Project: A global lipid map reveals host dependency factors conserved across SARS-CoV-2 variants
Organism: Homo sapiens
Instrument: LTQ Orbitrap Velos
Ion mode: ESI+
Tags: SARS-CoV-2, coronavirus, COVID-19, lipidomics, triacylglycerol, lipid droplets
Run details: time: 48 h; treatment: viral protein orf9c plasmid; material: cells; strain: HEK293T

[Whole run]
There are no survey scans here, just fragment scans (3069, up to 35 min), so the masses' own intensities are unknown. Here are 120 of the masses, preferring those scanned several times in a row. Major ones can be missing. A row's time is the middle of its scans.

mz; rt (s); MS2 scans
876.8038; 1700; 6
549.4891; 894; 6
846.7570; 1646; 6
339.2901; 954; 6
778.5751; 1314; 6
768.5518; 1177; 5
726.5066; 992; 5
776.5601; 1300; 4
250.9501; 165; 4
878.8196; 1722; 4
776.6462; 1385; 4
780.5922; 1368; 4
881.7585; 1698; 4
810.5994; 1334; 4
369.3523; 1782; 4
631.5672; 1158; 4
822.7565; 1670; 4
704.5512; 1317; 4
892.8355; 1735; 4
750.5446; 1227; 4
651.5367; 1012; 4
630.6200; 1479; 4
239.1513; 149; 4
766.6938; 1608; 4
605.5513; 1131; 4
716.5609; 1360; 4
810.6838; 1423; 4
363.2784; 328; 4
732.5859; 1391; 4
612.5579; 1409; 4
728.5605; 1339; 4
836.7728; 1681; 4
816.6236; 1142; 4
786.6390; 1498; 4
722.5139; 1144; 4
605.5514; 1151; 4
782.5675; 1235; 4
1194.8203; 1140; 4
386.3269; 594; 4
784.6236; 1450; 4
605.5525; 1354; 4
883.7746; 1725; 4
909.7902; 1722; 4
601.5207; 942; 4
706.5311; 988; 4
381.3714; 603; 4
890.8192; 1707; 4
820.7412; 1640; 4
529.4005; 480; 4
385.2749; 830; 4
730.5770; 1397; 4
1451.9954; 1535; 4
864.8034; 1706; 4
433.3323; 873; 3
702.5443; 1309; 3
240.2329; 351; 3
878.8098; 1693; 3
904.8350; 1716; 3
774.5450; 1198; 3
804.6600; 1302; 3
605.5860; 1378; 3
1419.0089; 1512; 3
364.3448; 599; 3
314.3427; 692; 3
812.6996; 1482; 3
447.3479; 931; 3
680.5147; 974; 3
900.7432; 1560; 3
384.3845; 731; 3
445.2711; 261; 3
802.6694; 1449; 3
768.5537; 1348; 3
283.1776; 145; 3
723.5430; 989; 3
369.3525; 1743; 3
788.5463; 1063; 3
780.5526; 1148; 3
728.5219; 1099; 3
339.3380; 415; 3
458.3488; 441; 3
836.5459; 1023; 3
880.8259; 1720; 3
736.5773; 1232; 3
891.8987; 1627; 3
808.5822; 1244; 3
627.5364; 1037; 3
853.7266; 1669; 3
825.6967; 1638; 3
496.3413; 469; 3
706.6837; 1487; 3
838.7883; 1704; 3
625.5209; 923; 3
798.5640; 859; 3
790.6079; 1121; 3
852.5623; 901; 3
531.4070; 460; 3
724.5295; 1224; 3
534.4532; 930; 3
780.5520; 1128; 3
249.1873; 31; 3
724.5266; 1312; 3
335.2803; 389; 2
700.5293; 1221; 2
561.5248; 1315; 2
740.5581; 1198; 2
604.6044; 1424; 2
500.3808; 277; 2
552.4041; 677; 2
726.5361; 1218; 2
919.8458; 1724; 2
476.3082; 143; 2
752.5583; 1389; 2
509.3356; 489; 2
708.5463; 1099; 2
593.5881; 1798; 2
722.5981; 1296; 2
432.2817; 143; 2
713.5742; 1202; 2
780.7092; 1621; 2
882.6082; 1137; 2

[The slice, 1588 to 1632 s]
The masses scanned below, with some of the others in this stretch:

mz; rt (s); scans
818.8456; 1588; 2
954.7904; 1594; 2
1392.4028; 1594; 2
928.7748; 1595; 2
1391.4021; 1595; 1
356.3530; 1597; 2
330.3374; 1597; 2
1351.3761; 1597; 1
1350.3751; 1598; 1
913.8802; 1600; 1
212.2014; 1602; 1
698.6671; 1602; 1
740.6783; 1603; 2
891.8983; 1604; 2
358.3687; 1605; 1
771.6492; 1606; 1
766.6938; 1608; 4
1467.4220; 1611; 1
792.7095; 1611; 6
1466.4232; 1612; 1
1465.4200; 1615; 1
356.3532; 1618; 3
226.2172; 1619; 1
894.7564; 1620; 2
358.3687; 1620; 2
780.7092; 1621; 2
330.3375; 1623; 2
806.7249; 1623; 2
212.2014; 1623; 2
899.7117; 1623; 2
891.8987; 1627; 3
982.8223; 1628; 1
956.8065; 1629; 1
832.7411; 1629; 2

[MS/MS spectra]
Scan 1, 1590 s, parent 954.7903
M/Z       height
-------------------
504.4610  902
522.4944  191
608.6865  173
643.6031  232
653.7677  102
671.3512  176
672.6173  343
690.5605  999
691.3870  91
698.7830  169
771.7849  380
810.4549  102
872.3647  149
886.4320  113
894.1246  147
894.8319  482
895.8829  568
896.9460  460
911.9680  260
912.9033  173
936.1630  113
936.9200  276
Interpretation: Ion formula probably C56H109NO8P+. Another ion of the same compound would help confirm this.

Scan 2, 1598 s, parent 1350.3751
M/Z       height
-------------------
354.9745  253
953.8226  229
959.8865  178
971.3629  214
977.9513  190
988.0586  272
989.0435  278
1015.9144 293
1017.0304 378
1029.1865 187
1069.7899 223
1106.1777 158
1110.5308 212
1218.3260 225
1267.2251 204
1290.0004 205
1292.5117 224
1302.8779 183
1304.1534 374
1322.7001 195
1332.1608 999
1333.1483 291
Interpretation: Likely siloxane background ion. This scan alone may not settle the call. Estimated probability 0.93.

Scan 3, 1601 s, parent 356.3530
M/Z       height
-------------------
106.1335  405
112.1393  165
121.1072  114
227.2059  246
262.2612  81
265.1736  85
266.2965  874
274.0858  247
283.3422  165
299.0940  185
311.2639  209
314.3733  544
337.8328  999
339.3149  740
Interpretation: Composition C22H46NO2+; not identified further.

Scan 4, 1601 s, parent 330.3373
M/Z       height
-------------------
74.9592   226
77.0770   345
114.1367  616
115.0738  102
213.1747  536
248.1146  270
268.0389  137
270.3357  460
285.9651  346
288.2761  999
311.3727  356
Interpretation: Ion formula probably C20H44NO2+. Much of the strong signal is not assigned to this ion.

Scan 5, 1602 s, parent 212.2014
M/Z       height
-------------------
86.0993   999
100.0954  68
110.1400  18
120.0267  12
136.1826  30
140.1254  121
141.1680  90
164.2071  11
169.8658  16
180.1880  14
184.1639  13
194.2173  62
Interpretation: Ion formula probably C13H26NO+. Much of the strong signal is not assigned to this ion.

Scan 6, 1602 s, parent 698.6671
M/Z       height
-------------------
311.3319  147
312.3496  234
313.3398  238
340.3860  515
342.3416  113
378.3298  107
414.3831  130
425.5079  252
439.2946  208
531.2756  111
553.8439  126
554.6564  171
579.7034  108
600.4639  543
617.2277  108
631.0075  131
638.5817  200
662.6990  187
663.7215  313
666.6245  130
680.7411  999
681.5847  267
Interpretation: Ion formula probably C43H88NO5+. This scan alone may not settle the call.

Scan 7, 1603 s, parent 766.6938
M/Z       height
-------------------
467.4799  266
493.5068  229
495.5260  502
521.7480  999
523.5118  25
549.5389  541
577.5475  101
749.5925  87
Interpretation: Composition C47H92NO6+; not identified further. This scan alone may not settle the call. Much of the strong signal is not assigned to this ion.

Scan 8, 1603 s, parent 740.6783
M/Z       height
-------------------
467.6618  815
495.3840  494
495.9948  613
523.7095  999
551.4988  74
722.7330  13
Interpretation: Ion formula probably C45H90NO6+. Much of the strong signal is not assigned to this ion.

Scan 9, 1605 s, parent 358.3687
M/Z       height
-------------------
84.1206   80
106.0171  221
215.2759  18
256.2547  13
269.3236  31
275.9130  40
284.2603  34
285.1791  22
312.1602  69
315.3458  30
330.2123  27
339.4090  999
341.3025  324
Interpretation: Ion formula probably C22H48NO2+. This scan alone may not settle the call.

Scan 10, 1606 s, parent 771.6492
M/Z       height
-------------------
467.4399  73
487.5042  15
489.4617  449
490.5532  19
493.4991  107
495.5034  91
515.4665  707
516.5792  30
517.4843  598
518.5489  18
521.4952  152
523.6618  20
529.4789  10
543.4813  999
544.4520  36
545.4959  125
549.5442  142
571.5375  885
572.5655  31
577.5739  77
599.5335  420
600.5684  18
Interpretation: Composition C47H88NaO6+; not identified further. Another ion of the same compound would help confirm this.

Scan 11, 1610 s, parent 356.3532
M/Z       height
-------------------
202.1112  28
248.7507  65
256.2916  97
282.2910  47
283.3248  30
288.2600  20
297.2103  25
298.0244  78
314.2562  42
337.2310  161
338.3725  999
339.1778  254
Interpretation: Composition C22H46NO2+; not identified further. Much of the strong signal is not assigned to this ion.

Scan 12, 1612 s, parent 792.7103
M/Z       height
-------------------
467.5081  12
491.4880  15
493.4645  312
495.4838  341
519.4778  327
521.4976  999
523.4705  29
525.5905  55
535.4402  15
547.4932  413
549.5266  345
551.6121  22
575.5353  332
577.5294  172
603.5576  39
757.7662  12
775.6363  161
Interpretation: Ion formula probably C49H94NO6+.

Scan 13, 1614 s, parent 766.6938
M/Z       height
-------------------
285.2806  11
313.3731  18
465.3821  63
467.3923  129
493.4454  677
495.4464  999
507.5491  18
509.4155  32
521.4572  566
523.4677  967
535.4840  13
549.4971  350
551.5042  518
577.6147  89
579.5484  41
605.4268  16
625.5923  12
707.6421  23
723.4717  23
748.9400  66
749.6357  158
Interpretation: Composition C47H92NO6+; not identified further.

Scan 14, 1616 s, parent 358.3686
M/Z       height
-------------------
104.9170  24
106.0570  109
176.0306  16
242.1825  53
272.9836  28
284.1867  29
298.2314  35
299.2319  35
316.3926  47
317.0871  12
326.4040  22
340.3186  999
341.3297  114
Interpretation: Ion formula probably C22H48NO2+.

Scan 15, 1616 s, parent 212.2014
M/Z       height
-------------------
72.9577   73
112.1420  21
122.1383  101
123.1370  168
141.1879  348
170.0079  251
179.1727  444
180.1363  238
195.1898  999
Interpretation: Ion formula probably C13H26NO+. Much of the strong signal is not assigned to this ion.

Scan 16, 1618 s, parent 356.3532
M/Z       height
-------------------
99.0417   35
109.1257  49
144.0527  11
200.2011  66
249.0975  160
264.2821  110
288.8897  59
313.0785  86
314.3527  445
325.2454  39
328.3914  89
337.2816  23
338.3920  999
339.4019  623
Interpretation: Composition C22H46NO2+; not identified further. Much of the strong signal is not assigned to this ion.

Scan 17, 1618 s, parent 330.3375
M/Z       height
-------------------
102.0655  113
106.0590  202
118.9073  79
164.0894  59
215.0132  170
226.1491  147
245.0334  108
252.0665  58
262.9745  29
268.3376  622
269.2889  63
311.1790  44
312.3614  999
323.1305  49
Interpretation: Ion formula probably C20H44NO2+. Much of the strong signal is not assigned to this ion.

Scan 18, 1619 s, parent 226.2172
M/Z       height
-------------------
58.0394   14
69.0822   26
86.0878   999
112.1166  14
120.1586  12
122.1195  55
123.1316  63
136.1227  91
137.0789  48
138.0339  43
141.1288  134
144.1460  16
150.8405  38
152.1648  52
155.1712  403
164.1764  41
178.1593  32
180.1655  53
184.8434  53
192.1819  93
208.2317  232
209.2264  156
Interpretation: Ion formula probably C14H28NO+. This scan alone may not settle the call. Much of the strong signal is not assigned to this ion.

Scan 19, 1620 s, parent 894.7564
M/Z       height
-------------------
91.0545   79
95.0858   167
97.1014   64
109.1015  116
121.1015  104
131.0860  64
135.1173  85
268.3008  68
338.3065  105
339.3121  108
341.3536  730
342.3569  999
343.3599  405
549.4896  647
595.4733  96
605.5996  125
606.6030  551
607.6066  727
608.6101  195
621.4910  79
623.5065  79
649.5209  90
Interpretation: Composition C57H100NO6+; not identified further.

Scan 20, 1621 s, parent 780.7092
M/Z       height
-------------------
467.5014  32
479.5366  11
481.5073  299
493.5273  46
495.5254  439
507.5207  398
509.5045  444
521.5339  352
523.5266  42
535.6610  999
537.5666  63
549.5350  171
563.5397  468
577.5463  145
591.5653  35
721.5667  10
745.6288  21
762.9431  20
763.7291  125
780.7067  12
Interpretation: Ion formula probably C48H94NO6+.

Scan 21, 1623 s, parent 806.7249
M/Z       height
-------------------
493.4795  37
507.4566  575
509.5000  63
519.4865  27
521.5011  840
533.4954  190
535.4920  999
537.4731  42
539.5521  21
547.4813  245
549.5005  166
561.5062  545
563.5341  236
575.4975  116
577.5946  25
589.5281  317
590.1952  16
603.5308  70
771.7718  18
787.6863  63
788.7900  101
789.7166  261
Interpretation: Ion formula probably C50H96NO6+.

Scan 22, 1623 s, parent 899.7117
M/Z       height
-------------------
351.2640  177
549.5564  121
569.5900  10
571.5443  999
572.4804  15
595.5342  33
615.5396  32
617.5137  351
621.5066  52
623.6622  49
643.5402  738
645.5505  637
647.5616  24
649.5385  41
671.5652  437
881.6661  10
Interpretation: Ion formula probably C57H96NaO6+.
Fragment ions: 571.5443 C37H72NaO2+; 621.5066 C36H70NaO6+; 649.5385 C38H74NaO6+; 671.5652 C43H75O5+

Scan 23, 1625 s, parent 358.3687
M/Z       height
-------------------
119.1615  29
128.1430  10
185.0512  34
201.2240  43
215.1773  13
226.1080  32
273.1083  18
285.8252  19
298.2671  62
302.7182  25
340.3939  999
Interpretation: Ion formula probably C22H48NO2+. Much of the strong signal is not assigned to this ion.

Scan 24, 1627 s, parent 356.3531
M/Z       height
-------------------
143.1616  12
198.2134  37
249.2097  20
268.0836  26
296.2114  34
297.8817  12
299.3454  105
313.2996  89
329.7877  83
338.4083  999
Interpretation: Composition C22H46NO2+; not identified further. Much of the strong signal is not assigned to this ion.

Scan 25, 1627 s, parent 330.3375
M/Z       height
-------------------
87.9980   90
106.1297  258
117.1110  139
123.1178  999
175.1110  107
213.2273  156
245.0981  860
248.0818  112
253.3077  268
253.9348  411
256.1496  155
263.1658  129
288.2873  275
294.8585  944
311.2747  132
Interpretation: Composition C20H44NO2+; not identified further. Much of the strong signal is not assigned to this ion.

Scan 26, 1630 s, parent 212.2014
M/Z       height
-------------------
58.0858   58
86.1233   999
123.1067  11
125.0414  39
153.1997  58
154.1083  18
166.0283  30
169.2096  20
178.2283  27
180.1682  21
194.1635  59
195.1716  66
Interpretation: Ion formula probably C13H26NO+. This scan alone may not settle the call. Much of the strong signal is not assigned to this ion.

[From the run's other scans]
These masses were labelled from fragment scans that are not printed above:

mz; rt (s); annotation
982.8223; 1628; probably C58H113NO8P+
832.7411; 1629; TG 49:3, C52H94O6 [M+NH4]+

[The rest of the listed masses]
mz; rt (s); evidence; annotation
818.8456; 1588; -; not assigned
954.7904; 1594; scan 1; tentatively C56H109NO8P+
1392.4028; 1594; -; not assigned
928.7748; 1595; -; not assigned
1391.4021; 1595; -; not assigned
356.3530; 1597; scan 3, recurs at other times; probably C22H46NO2+ (perhaps background, or a peak's tail)
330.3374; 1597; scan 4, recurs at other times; tentatively C20H44NO2+ (the spectrum may be mixed) (perhaps background, or a peak's tail)
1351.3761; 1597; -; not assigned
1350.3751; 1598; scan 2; probably a siloxane background ion
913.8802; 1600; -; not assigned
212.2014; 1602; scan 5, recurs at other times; tentatively C13H26NO+ (the spectrum may be mixed) (perhaps background, or a peak's tail)
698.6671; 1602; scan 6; tentatively C43H88NO5+
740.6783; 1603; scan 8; tentatively C45H90NO6+ (the spectrum may be mixed)
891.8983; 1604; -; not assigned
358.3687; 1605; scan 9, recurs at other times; tentatively C22H48NO2+ (perhaps background, or a peak's tail)
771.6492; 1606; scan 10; probably C47H88NaO6+
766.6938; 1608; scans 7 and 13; probably C47H92NO6+ (the spectrum may be mixed)
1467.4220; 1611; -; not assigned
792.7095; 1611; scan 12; tentatively C49H94NO6+
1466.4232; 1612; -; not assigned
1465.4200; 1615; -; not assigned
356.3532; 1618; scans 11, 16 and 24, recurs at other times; probably C22H46NO2+ (the spectrum may be mixed) (perhaps background, or a peak's tail)
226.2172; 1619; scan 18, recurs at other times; tentatively C14H28NO+ (the spectrum may be mixed) (perhaps background, or a peak's tail)
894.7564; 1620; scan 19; probably C57H100NO6+
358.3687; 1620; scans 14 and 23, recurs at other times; tentatively C22H48NO2+ (perhaps background, or a peak's tail)
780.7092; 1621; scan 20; tentatively C48H94NO6+
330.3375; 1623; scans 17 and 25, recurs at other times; tentatively C20H44NO2+ (the spectrum may be mixed) (perhaps background, or a peak's tail)
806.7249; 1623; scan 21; tentatively C50H96NO6+
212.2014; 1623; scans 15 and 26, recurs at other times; tentatively C13H26NO+ (the spectrum may be mixed) (perhaps background, or a peak's tail)
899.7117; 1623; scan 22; tentatively C57H96NaO6+
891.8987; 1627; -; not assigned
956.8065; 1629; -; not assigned